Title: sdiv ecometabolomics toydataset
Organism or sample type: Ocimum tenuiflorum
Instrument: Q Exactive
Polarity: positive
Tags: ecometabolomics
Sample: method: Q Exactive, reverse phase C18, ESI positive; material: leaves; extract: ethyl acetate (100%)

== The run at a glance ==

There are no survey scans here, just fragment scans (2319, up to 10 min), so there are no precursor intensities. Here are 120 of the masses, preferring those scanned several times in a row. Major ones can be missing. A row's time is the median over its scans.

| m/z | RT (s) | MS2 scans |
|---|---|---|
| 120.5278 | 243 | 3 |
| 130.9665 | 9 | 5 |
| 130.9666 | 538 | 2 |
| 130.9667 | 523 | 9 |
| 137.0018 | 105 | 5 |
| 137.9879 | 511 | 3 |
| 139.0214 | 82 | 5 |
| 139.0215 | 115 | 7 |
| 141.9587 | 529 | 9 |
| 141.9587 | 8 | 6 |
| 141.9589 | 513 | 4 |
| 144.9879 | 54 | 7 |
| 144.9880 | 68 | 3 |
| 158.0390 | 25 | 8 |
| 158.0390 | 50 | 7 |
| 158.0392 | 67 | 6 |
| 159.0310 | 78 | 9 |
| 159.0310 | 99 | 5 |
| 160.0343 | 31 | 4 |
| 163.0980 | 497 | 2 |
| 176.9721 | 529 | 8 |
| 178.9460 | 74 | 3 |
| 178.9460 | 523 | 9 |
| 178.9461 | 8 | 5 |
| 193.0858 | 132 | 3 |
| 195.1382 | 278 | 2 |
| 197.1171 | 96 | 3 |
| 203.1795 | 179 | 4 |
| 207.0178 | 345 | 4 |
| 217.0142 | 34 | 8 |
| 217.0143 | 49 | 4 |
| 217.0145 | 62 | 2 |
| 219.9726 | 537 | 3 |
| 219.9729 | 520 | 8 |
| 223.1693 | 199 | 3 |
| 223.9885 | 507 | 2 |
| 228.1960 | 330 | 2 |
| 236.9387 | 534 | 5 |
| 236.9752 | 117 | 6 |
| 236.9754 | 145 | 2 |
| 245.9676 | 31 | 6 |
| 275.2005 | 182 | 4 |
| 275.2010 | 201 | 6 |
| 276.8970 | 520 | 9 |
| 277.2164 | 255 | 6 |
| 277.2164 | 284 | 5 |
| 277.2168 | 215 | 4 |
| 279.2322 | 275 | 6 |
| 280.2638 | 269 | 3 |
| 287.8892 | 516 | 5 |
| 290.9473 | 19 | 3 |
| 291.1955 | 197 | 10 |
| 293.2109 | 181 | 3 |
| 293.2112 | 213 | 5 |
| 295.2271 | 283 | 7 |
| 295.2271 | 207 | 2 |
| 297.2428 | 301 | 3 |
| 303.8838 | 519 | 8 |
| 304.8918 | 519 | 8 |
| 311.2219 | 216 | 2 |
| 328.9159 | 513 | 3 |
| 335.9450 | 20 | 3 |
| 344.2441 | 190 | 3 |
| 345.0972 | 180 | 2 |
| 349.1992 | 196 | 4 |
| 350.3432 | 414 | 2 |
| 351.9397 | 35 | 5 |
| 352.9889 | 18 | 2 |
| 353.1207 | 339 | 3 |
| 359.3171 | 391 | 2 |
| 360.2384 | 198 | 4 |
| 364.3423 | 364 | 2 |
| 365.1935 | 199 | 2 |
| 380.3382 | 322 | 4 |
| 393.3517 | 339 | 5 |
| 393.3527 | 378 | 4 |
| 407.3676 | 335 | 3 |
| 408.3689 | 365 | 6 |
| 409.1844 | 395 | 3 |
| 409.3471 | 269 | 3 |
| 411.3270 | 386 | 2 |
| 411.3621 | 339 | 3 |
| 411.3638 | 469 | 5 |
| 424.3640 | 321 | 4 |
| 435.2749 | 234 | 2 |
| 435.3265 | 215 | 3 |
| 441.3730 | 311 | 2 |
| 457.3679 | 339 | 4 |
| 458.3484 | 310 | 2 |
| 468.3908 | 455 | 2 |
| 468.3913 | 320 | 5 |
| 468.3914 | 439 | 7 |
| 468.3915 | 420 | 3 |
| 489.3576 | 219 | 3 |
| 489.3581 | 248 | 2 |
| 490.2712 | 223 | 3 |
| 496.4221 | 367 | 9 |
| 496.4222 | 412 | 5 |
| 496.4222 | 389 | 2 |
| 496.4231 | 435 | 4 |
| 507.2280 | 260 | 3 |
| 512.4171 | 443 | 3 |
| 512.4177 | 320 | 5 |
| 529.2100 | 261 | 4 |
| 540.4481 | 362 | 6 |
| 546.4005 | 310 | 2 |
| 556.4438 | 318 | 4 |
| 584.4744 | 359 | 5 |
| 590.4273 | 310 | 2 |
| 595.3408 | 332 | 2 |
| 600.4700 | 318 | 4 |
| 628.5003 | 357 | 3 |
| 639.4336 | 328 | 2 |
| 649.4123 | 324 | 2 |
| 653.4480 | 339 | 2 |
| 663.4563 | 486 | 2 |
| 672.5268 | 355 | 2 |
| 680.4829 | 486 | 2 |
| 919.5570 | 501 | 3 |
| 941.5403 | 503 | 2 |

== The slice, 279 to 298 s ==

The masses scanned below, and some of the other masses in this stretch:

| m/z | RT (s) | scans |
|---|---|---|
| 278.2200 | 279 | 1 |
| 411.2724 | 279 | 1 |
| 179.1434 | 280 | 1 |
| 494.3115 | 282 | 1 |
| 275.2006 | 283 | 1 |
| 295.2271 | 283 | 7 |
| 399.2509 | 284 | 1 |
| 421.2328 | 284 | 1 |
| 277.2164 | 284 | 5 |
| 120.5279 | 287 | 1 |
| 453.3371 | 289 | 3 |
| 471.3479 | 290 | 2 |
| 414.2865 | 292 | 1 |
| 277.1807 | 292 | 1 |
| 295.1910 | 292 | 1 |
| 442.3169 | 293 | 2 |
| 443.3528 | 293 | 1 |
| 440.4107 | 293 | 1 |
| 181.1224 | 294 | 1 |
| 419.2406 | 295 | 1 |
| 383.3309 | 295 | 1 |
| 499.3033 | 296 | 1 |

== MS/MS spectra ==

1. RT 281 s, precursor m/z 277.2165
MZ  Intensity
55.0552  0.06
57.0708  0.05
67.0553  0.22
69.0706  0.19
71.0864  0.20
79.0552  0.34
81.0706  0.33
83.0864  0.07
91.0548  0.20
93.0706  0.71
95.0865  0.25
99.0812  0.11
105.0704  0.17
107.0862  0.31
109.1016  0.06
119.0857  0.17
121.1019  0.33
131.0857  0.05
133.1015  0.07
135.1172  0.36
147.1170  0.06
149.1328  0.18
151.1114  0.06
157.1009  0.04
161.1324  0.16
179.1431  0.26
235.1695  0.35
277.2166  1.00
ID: Composition C18H29O2+; not identified further.
Peak formulas, by exact mass:
  m/z 277.2166 C18H29O2+ precursor
  m/z 235.1695 C15H23O2+
  m/z 179.1431 C12H19O+
  m/z 161.1324 C12H17+
  m/z 151.1114 C10H15O+
  m/z 149.1328 C11H17+
  m/z 147.1170 C11H15+
  m/z 135.1172 C10H15+
  m/z 133.1015 C10H13+
  m/z 131.0857 C10H11+
  m/z 121.1019 C9H13+
  m/z 119.0857 C9H11+
  m/z 109.1016 C8H13+
  m/z 107.0862 C8H11+
  m/z 105.0704 C8H9+
  m/z 99.0812 C6H11O+
  m/z 95.0865 C7H11+
  m/z 93.0706 C7H9+
  m/z 91.0548 C7H7+
  m/z 83.0864 C6H11+
  m/z 81.0706 C6H9+
  m/z 79.0552 C6H7+
  m/z 71.0864 C5H11+
  m/z 69.0706 C5H9+
  m/z 67.0553 C5H7+
  m/z 57.0708 C4H9+
  m/z 55.0552 C4H7+

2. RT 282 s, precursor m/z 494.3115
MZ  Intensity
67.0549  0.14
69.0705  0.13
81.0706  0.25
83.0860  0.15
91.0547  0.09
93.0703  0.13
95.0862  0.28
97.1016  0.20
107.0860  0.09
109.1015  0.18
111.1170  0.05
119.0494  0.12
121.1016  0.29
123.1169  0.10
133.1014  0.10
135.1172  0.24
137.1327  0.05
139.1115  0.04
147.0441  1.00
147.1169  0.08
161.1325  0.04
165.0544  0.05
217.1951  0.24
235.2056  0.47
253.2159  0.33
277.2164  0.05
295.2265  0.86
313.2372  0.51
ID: C27H44NO7+; most likely C27H40O7 as [M+NH4]+. No structure assigned.
Peak formulas, by exact mass:
  m/z 313.2372 C18H33O4+
  m/z 295.2265 C18H31O3+
  m/z 277.2164 C18H29O2+
  m/z 253.2159 C16H29O2+
  m/z 235.2056 C16H27O+
  m/z 217.1951 C16H25+
  m/z 165.0544 C9H9O3+
  m/z 161.1325 C12H17+
  m/z 147.1169 C11H15+
  m/z 147.0441 C9H7O2+
  m/z 139.1115 C9H15O+
  m/z 137.1327 C10H17+
  m/z 135.1172 C10H15+
  m/z 133.1014 C10H13+
  m/z 123.1169 C9H15+
  m/z 121.1016 C9H13+
  m/z 119.0494 C8H7O+
  m/z 111.1170 C8H15+
  m/z 109.1015 C8H13+
  m/z 107.0860 C8H11+
  m/z 97.1016 C7H13+
  m/z 95.0862 C7H11+
  m/z 93.0703 C7H9+
  m/z 91.0547 C7H7+
  m/z 83.0860 C6H11+
  m/z 81.0706 C6H9+
  m/z 69.0705 C5H9+
  m/z 67.0549 C5H7+

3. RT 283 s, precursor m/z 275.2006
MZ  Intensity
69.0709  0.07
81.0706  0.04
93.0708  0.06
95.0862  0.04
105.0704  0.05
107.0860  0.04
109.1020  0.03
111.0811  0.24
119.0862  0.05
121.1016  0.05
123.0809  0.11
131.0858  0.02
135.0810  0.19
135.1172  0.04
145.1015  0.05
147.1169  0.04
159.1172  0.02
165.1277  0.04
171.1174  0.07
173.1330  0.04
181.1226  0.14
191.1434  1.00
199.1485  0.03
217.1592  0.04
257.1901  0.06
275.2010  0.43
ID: Composition C18H27O2+; not identified further.
Peak formulas, by exact mass:
  m/z 275.2010 C18H27O2+ precursor
  m/z 257.1901 C18H25O+
  m/z 217.1592 C15H21O+
  m/z 191.1434 C13H19O+
  m/z 181.1226 C11H17O2+
  m/z 171.1174 C13H15+
  m/z 165.1277 C11H17O+
  m/z 147.1169 C11H15+
  m/z 145.1015 C11H13+
  m/z 135.0810 C9H11O+
  m/z 123.0809 C8H11O+
  m/z 121.1016 C9H13+
  m/z 119.0862 C9H11+
  m/z 111.0811 C7H11O+
  m/z 107.0860 C8H11+
  m/z 105.0704 C8H9+
  m/z 93.0708 C7H9+
  m/z 69.0709 C5H9+

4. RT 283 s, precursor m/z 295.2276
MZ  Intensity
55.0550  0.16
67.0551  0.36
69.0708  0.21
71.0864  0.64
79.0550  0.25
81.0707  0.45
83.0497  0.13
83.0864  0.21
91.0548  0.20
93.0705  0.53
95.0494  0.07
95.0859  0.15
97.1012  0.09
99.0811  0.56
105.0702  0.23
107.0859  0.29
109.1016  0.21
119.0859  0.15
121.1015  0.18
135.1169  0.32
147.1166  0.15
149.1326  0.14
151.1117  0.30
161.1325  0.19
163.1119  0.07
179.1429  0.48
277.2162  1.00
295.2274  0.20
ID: Composition C18H31O3+; not identified further.
Peak formulas, by exact mass:
  m/z 295.2274 C18H31O3+ precursor
  m/z 277.2162 C18H29O2+
  m/z 179.1429 C12H19O+
  m/z 163.1119 C11H15O+
  m/z 161.1325 C12H17+
  m/z 151.1117 C10H15O+
  m/z 149.1326 C11H17+
  m/z 147.1166 C11H15+
  m/z 135.1169 C10H15+
  m/z 121.1015 C9H13+
  m/z 119.0859 C9H11+
  m/z 109.1016 C8H13+
  m/z 107.0859 C8H11+
  m/z 105.0702 C8H9+
  m/z 99.0811 C6H11O+
  m/z 97.1012 C7H13+
  m/z 95.0859 C7H11+
  m/z 95.0494 C6H7O+
  m/z 93.0705 C7H9+
  m/z 91.0548 C7H7+
  m/z 83.0864 C6H11+
  m/z 83.0497 C5H7O+
  m/z 81.0707 C6H9+
  m/z 79.0550 C6H7+
  m/z 71.0864 C5H11+
  m/z 69.0708 C5H9+
  m/z 67.0551 C5H7+
  m/z 55.0550 C4H7+

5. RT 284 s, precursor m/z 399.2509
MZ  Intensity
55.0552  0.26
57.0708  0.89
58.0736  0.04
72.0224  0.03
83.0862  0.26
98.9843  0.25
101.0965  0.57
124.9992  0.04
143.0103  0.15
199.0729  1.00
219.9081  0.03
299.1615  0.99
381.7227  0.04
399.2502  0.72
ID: [M+H]+ of C18H39O7P: Tri(butoxyethyl)phosphate, CCCCOCCOP(=O)(OCCOCCCC)OCCOCCCC.
Peak formulas, by exact mass:
  m/z 399.2502 C18H40O7P+ precursor
  m/z 299.1615 C12H28O6P+
  m/z 199.0729 C6H16O5P+
  m/z 143.0103 C2H8O5P+
  m/z 124.9992 C2H6O4P+
  m/z 101.0965 C6H13O+
  m/z 98.9843 H4O4P+
  m/z 83.0862 C6H11+
  m/z 57.0708 C4H9+
  m/z 55.0552 C4H7+
Possible structures for C18H39O7P [M+H]+ (probability):
  0.97 Tri(butoxyethyl)phosphate, CCCCOCCOP(=O)(OCCOCCCC)OCCOCCCC
  0.03 something else

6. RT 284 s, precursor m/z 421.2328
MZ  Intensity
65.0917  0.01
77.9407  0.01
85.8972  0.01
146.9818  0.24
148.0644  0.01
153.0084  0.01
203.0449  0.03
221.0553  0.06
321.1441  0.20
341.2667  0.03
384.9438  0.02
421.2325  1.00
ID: Appears at about the same time as scan 5, and together they fit one molecule, C18H39O7P, as [M+H]+ there and [M+Na]+ here. The ion is then C18H39NaO7P+.
Peak formulas, by exact mass:
  m/z 421.2325 C18H39NaO7P+ precursor
  m/z 341.2667 C18H38NaO4+
  m/z 321.1441 C12H27NaO6P+
  m/z 221.0553 C6H15NaO5P+
  m/z 203.0449 C6H13NaO4P+
  m/z 146.9818 C2H5NaO4P+
Possible structures for C18H39O7P [M+Na]+ (probability):
  0.17 Tri(butoxyethyl)phosphate, CCCCOCCOP(=O)(OCCOCCCC)OCCOCCCC
  0.83 something else

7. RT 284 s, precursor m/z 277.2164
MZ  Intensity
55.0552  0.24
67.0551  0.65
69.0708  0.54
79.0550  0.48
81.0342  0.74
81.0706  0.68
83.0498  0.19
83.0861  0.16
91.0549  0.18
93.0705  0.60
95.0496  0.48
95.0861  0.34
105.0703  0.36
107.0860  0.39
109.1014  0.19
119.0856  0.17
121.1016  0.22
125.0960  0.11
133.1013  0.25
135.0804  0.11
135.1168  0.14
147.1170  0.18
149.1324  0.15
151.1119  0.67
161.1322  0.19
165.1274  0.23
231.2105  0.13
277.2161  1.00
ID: Composition C18H29O2+; not identified further.
Peak formulas, by exact mass:
  m/z 277.2161 C18H29O2+ precursor
  m/z 231.2105 C17H27+
  m/z 165.1274 C11H17O+
  m/z 161.1322 C12H17+
  m/z 151.1119 C10H15O+
  m/z 149.1324 C11H17+
  m/z 147.1170 C11H15+
  m/z 135.1168 C10H15+
  m/z 135.0804 C9H11O+
  m/z 133.1013 C10H13+
  m/z 125.0960 C8H13O+
  m/z 121.1016 C9H13+
  m/z 119.0856 C9H11+
  m/z 109.1014 C8H13+
  m/z 107.0860 C8H11+
  m/z 105.0703 C8H9+
  m/z 95.0861 C7H11+
  m/z 95.0496 C6H7O+
  m/z 93.0705 C7H9+
  m/z 91.0549 C7H7+
  m/z 83.0861 C6H11+
  m/z 83.0498 C5H7O+
  m/z 81.0706 C6H9+
  m/z 81.0342 C5H5O+
  m/z 79.0550 C6H7+
  m/z 69.0708 C5H9+
  m/z 67.0551 C5H7+
  m/z 55.0552 C4H7+

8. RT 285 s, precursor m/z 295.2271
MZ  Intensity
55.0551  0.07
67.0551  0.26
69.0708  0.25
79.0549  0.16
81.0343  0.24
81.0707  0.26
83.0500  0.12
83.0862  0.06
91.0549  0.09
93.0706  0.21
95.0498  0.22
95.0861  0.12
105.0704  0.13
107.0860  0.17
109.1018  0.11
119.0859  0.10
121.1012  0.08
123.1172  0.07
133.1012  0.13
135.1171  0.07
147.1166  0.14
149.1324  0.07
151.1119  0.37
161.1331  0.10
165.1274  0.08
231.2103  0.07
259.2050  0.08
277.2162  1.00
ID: Composition C18H31O3+; not identified further.
Peak formulas, by exact mass:
  m/z 277.2162 C18H29O2+
  m/z 259.2050 C18H27O+
  m/z 231.2103 C17H27+
  m/z 165.1274 C11H17O+
  m/z 161.1331 C12H17+
  m/z 151.1119 C10H15O+
  m/z 149.1324 C11H17+
  m/z 147.1166 C11H15+
  m/z 135.1171 C10H15+
  m/z 133.1012 C10H13+
  m/z 123.1172 C9H15+
  m/z 121.1012 C9H13+
  m/z 119.0859 C9H11+
  m/z 109.1018 C8H13+
  m/z 107.0860 C8H11+
  m/z 105.0704 C8H9+
  m/z 95.0861 C7H11+
  m/z 95.0498 C6H7O+
  m/z 93.0706 C7H9+
  m/z 91.0549 C7H7+
  m/z 83.0862 C6H11+
  m/z 83.0500 C5H7O+
  m/z 81.0707 C6H9+
  m/z 81.0343 C5H5O+
  m/z 79.0549 C6H7+
  m/z 69.0708 C5H9+
  m/z 67.0551 C5H7+
  m/z 55.0551 C4H7+

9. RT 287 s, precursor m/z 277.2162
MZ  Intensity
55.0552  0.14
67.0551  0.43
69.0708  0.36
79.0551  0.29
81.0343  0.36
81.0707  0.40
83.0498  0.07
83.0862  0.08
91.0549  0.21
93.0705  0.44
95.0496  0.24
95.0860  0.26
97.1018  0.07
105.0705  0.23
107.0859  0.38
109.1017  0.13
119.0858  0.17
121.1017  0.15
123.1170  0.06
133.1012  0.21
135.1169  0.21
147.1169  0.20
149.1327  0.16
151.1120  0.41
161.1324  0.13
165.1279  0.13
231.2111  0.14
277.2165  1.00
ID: Composition C18H29O2+; not identified further.
Peak formulas, by exact mass:
  m/z 277.2165 C18H29O2+ precursor
  m/z 231.2111 C17H27+
  m/z 165.1279 C11H17O+
  m/z 161.1324 C12H17+
  m/z 151.1120 C10H15O+
  m/z 149.1327 C11H17+
  m/z 147.1169 C11H15+
  m/z 135.1169 C10H15+
  m/z 133.1012 C10H13+
  m/z 123.1170 C9H15+
  m/z 121.1017 C9H13+
  m/z 119.0858 C9H11+
  m/z 109.1017 C8H13+
  m/z 107.0859 C8H11+
  m/z 105.0705 C8H9+
  m/z 97.1018 C7H13+
  m/z 95.0860 C7H11+
  m/z 95.0496 C6H7O+
  m/z 93.0705 C7H9+
  m/z 91.0549 C7H7+
  m/z 83.0862 C6H11+
  m/z 83.0498 C5H7O+
  m/z 81.0707 C6H9+
  m/z 81.0343 C5H5O+
  m/z 79.0551 C6H7+
  m/z 69.0708 C5H9+
  m/z 67.0551 C5H7+
  m/z 55.0552 C4H7+

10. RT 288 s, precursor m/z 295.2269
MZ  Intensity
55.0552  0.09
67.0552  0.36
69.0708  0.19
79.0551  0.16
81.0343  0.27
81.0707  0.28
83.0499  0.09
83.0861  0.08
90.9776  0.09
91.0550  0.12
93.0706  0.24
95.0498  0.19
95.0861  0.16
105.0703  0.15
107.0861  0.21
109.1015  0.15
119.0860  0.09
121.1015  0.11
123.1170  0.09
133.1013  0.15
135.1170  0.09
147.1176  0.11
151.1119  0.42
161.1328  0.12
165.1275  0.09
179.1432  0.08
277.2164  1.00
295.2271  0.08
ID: Composition C18H31O3+; not identified further.
Peak formulas, by exact mass:
  m/z 295.2271 C18H31O3+ precursor
  m/z 277.2164 C18H29O2+
  m/z 179.1432 C12H19O+
  m/z 165.1275 C11H17O+
  m/z 161.1328 C12H17+
  m/z 151.1119 C10H15O+
  m/z 147.1176 C11H15+
  m/z 135.1170 C10H15+
  m/z 133.1013 C10H13+
  m/z 123.1170 C9H15+
  m/z 121.1015 C9H13+
  m/z 119.0860 C9H11+
  m/z 109.1015 C8H13+
  m/z 107.0861 C8H11+
  m/z 105.0703 C8H9+
  m/z 95.0861 C7H11+
  m/z 95.0498 C6H7O+
  m/z 93.0706 C7H9+
  m/z 91.0550 C7H7+
  m/z 83.0861 C6H11+
  m/z 83.0499 C5H7O+
  m/z 81.0707 C6H9+
  m/z 81.0343 C5H5O+
  m/z 79.0551 C6H7+
  m/z 69.0708 C5H9+
  m/z 67.0552 C5H7+
  m/z 55.0552 C4H7+

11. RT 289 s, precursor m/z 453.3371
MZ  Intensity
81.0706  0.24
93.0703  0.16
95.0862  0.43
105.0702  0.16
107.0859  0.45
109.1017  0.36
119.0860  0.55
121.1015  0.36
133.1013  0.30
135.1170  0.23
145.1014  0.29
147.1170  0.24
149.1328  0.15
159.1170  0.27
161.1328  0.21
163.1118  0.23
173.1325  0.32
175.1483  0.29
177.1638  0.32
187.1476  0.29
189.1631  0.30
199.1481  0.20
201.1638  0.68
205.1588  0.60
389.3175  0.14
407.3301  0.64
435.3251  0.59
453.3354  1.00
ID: Composition C30H45O3+; not identified further.
Peak formulas, by exact mass:
  m/z 453.3354 C30H45O3+ precursor
  m/z 435.3251 C30H43O2+
  m/z 407.3301 C29H43O+
  m/z 205.1588 C14H21O+
  m/z 201.1638 C15H21+
  m/z 199.1481 C15H19+
  m/z 177.1638 C13H21+
  m/z 175.1483 C13H19+
  m/z 173.1325 C13H17+
  m/z 163.1118 C11H15O+
  m/z 161.1328 C12H17+
  m/z 159.1170 C12H15+
  m/z 149.1328 C11H17+
  m/z 147.1170 C11H15+
  m/z 145.1014 C11H13+
  m/z 135.1170 C10H15+
  m/z 133.1013 C10H13+
  m/z 121.1015 C9H13+
  m/z 119.0860 C9H11+
  m/z 109.1017 C8H13+
  m/z 107.0859 C8H11+
  m/z 105.0702 C8H9+
  m/z 95.0862 C7H11+
  m/z 93.0703 C7H9+
  m/z 81.0706 C6H9+

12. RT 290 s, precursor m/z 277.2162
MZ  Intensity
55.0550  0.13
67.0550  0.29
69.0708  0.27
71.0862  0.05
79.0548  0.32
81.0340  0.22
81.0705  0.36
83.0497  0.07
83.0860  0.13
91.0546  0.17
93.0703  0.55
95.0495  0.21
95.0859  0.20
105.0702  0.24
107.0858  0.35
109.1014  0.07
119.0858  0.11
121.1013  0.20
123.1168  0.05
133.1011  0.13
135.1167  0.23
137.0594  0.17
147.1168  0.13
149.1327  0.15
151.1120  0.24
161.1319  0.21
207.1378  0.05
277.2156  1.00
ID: Composition C18H29O2+; not identified further.
Peak formulas, by exact mass:
  m/z 277.2156 C18H29O2+ precursor
  m/z 207.1378 C13H19O2+
  m/z 161.1319 C12H17+
  m/z 151.1120 C10H15O+
  m/z 149.1327 C11H17+
  m/z 147.1168 C11H15+
  m/z 137.0594 C8H9O2+
  m/z 135.1167 C10H15+
  m/z 133.1011 C10H13+
  m/z 123.1168 C9H15+
  m/z 121.1013 C9H13+
  m/z 119.0858 C9H11+
  m/z 109.1014 C8H13+
  m/z 107.0858 C8H11+
  m/z 105.0702 C8H9+
  m/z 95.0859 C7H11+
  m/z 95.0495 C6H7O+
  m/z 93.0703 C7H9+
  m/z 91.0546 C7H7+
  m/z 83.0860 C6H11+
  m/z 83.0497 C5H7O+
  m/z 81.0705 C6H9+
  m/z 81.0340 C5H5O+
  m/z 79.0548 C6H7+
  m/z 71.0862 C5H11+
  m/z 69.0708 C5H9+
  m/z 67.0550 C5H7+
  m/z 55.0550 C4H7+

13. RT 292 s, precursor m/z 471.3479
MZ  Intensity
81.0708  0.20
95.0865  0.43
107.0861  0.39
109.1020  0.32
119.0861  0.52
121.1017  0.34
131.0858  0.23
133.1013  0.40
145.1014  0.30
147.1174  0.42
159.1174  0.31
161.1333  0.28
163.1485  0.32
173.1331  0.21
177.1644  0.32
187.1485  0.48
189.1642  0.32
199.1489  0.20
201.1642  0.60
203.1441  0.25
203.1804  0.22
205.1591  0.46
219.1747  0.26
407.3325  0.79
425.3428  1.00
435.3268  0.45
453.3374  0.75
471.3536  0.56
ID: Putatively Asiatic Acid (C30H48O5, [M+H-H2O]+): CC1CCC2(C(=O)O)CCC3(C)C(=CCC4C5(C)CC(O)C(O)C(C)(CO)C5CCC43C)C2C1C.
Peak formulas, by exact mass:
  m/z 471.3536 C30H47O4+ precursor
  m/z 453.3374 C30H45O3+
  m/z 435.3268 C30H43O2+
  m/z 425.3428 C29H45O2+
  m/z 407.3325 C29H43O+
  m/z 219.1747 C15H23O+
  m/z 205.1591 C14H21O+
  m/z 203.1804 C15H23+
  m/z 203.1441 C14H19O+
  m/z 201.1642 C15H21+
  m/z 199.1489 C15H19+
  m/z 189.1642 C14H21+
  m/z 187.1485 C14H19+
  m/z 177.1644 C13H21+
  m/z 173.1331 C13H17+
  m/z 163.1485 C12H19+
  m/z 161.1333 C12H17+
  m/z 159.1174 C12H15+
  m/z 147.1174 C11H15+
  m/z 145.1014 C11H13+
  m/z 133.1013 C10H13+
  m/z 131.0858 C10H11+
  m/z 121.1017 C9H13+
  m/z 119.0861 C9H11+
  m/z 109.1020 C8H13+
  m/z 107.0861 C8H11+
  m/z 95.0865 C7H11+
  m/z 81.0708 C6H9+

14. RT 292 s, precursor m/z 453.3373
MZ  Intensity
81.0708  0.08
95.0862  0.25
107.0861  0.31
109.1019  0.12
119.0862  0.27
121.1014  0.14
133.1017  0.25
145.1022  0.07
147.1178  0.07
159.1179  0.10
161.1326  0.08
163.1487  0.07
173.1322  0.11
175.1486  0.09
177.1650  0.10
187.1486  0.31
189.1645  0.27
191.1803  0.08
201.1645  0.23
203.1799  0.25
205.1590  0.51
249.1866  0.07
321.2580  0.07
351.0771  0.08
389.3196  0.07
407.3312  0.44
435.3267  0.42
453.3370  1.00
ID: Composition C30H45O3+; not identified further. Class: Prenol lipids.
Peak formulas, by exact mass:
  m/z 453.3370 C30H45O3+ precursor
  m/z 435.3267 C30H43O2+
  m/z 407.3312 C29H43O+
  m/z 389.3196 C29H41+
  m/z 321.2580 C24H33+
  m/z 249.1866 C16H25O2+
  m/z 205.1590 C14H21O+
  m/z 203.1799 C15H23+
  m/z 201.1645 C15H21+
  m/z 191.1803 C14H23+
  m/z 189.1645 C14H21+
  m/z 187.1486 C14H19+
  m/z 177.1650 C13H21+
  m/z 175.1486 C13H19+
  m/z 173.1322 C13H17+
  m/z 163.1487 C12H19+
  m/z 161.1326 C12H17+
  m/z 159.1179 C12H15+
  m/z 147.1178 C11H15+
  m/z 145.1022 C11H13+
  m/z 133.1017 C10H13+
  m/z 121.1014 C9H13+
  m/z 119.0862 C9H11+
  m/z 109.1019 C8H13+
  m/z 107.0861 C8H11+
  m/z 95.0862 C7H11+
  m/z 81.0708 C6H9+

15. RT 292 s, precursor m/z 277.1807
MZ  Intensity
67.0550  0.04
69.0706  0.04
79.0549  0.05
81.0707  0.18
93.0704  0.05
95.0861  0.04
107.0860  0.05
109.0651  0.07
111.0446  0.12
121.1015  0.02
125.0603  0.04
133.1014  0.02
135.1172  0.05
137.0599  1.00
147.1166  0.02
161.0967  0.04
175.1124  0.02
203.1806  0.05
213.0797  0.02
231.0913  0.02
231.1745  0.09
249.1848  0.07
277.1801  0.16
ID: Composition C17H25O3+; not identified further.
Peak formulas, by exact mass:
  m/z 277.1801 C17H25O3+ precursor
  m/z 249.1848 C16H25O2+
  m/z 231.1745 C16H23O+
  m/z 203.1806 C15H23+
  m/z 137.0599 C8H9O2+
  m/z 135.1172 C10H15+
  m/z 111.0446 C6H7O2+
  m/z 109.0651 C7H9O+
  m/z 107.0860 C8H11+
  m/z 93.0704 C7H9+
  m/z 81.0707 C6H9+
  m/z 79.0549 C6H7+
  m/z 67.0550 C5H7+

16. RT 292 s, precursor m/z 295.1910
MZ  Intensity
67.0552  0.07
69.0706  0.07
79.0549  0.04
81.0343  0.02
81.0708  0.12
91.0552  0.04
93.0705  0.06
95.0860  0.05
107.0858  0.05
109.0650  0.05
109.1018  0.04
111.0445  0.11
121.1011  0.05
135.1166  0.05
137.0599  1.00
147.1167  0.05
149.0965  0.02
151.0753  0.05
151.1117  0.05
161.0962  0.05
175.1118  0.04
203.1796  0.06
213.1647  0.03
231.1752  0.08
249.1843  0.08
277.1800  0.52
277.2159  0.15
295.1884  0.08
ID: Composition C17H27O4+; not identified further.
Peak formulas, by exact mass:
  m/z 295.1884 C17H27O4+ precursor
  m/z 277.1800 C17H25O3+
  m/z 249.1843 C16H25O2+
  m/z 231.1752 C16H23O+
  m/z 203.1796 C15H23+
  m/z 175.1118 C12H15O+
  m/z 161.0962 C11H13O+
  m/z 151.1117 C10H15O+
  m/z 151.0753 C9H11O2+
  m/z 147.1167 C11H15+
  m/z 137.0599 C8H9O2+
  m/z 135.1166 C10H15+
  m/z 121.1011 C9H13+
  m/z 111.0445 C6H7O2+
  m/z 109.0650 C7H9O+
  m/z 107.0858 C8H11+
  m/z 95.0860 C7H11+
  m/z 93.0705 C7H9+
  m/z 81.0708 C6H9+
  m/z 79.0549 C6H7+
  m/z 69.0706 C5H9+
  m/z 67.0552 C5H7+

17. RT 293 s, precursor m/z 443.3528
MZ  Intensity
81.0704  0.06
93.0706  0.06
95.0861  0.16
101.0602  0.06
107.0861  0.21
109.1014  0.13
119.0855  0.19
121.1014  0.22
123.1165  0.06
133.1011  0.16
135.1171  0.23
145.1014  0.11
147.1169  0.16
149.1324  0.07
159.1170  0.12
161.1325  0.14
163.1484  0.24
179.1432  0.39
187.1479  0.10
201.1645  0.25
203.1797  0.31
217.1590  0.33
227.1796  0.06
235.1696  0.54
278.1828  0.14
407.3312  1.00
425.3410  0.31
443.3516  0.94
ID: Composition C29H47O3+; not identified further.
Peak formulas, by exact mass:
  m/z 443.3516 C29H47O3+ precursor
  m/z 425.3410 C29H45O2+
  m/z 407.3312 C29H43O+
  m/z 235.1696 C15H23O2+
  m/z 227.1796 C17H23+
  m/z 217.1590 C15H21O+
  m/z 203.1797 C15H23+
  m/z 201.1645 C15H21+
  m/z 187.1479 C14H19+
  m/z 179.1432 C12H19O+
  m/z 163.1484 C12H19+
  m/z 161.1325 C12H17+
  m/z 159.1170 C12H15+
  m/z 149.1324 C11H17+
  m/z 147.1169 C11H15+
  m/z 145.1014 C11H13+
  m/z 135.1171 C10H15+
  m/z 133.1011 C10H13+
  m/z 123.1165 C9H15+
  m/z 121.1014 C9H13+
  m/z 119.0855 C9H11+
  m/z 109.1014 C8H13+
  m/z 107.0861 C8H11+
  m/z 101.0602 C5H9O2+
  m/z 95.0861 C7H11+
  m/z 93.0706 C7H9+
  m/z 81.0704 C6H9+

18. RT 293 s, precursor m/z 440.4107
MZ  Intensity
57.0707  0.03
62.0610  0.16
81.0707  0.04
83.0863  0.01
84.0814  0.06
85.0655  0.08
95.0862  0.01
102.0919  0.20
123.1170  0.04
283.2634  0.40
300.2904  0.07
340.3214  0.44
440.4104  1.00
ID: C27H54NO3+; most likely C27H53NO3 as [M+H]+. No structure assigned. Class: Fatty Acyls.
Peak formulas, by exact mass:
  m/z 440.4104 C27H54NO3+ precursor
  m/z 340.3214 C21H42NO2+
  m/z 300.2904 C18H38NO2+
  m/z 283.2634 C18H35O2+
  m/z 123.1170 C9H15+
  m/z 102.0919 C5H12NO+
  m/z 85.0655 C5H9O+
  m/z 84.0814 C5H10N+
  m/z 81.0707 C6H9+
  m/z 62.0610 C2H8NO+
  m/z 57.0707 C4H9+
Possible structures for C27H53NO3 [M+H]+ (probability):
  0.20 CCCCCCCCCCCCCCCC(=O)OCCN1C(C)(C)CC(O)CC1(C)C (in silico)
  0.80 something else

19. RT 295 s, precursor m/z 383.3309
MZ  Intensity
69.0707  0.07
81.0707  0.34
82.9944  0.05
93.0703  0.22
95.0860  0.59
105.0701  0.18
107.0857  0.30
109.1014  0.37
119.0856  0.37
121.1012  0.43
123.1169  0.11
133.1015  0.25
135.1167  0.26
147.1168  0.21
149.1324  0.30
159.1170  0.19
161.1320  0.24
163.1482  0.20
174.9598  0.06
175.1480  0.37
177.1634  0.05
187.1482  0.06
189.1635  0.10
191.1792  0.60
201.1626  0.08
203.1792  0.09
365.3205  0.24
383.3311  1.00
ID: Composition C27H43O+; not identified further. Class: Steroids and steroid derivatives.
Peak formulas, by exact mass:
  m/z 383.3311 C27H43O+ precursor
  m/z 365.3205 C27H41+
  m/z 203.1792 C15H23+
  m/z 191.1792 C14H23+
  m/z 189.1635 C14H21+
  m/z 187.1482 C14H19+
  m/z 177.1634 C13H21+
  m/z 175.1480 C13H19+
  m/z 163.1482 C12H19+
  m/z 161.1320 C12H17+
  m/z 159.1170 C12H15+
  m/z 149.1324 C11H17+
  m/z 147.1168 C11H15+
  m/z 135.1167 C10H15+
  m/z 133.1015 C10H13+
  m/z 123.1169 C9H15+
  m/z 121.1012 C9H13+
  m/z 119.0856 C9H11+
  m/z 109.1014 C8H13+
  m/z 107.0857 C8H11+
  m/z 105.0701 C8H9+
  m/z 95.0860 C7H11+
  m/z 93.0703 C7H9+
  m/z 81.0707 C6H9+
  m/z 69.0707 C5H9+

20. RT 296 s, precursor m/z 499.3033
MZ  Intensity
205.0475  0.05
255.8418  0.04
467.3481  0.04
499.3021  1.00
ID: Ion formula probably C28H44NaO6+.

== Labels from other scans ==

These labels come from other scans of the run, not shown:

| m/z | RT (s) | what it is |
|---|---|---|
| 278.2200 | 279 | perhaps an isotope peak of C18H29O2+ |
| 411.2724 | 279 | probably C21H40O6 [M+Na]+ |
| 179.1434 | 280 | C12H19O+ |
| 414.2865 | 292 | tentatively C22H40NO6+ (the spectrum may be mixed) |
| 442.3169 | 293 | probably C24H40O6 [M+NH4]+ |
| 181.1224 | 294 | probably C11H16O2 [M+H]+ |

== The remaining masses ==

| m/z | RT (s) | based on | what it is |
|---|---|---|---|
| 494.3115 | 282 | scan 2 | probably C27H40O7 [M+NH4]+ |
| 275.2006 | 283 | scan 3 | C18H27O2+ |
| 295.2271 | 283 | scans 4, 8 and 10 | C18H31O3+ |
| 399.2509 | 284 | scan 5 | Tri(butoxyethyl)phosphate, C18H39O7P [M+H]+, usually a lab contaminant |
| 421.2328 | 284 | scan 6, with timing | probably [M+Na]+ of the molecule that gives 399.2509 (Tri(butoxyethyl)phosphate), usually a lab contaminant |
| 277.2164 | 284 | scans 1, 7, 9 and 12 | C18H29O2+ |
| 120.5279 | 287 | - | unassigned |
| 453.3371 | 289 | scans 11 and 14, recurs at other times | C30H45O3+ (perhaps background, or a peak's tail) |
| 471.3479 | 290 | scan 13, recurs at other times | putatively Asiatic Acid, C30H48O5 [M+H-H2O]+ (perhaps background, or a peak's tail) |
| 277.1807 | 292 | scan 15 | C17H25O3+ |
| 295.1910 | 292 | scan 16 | C17H27O4+ |
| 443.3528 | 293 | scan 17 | C29H47O3+ |
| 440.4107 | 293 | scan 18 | probably C27H53NO3 [M+H]+ |
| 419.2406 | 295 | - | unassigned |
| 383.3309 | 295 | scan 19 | C27H43O+ |
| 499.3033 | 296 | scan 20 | tentatively C28H44NaO6+ |

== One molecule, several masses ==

- At 284 s, 2 masses probably come from one molecule, Tri(butoxyethyl)phosphate (C18H39O7P), usually a lab contaminant: 399.2509 [M+H]+ and 421.2328 [M+Na]+.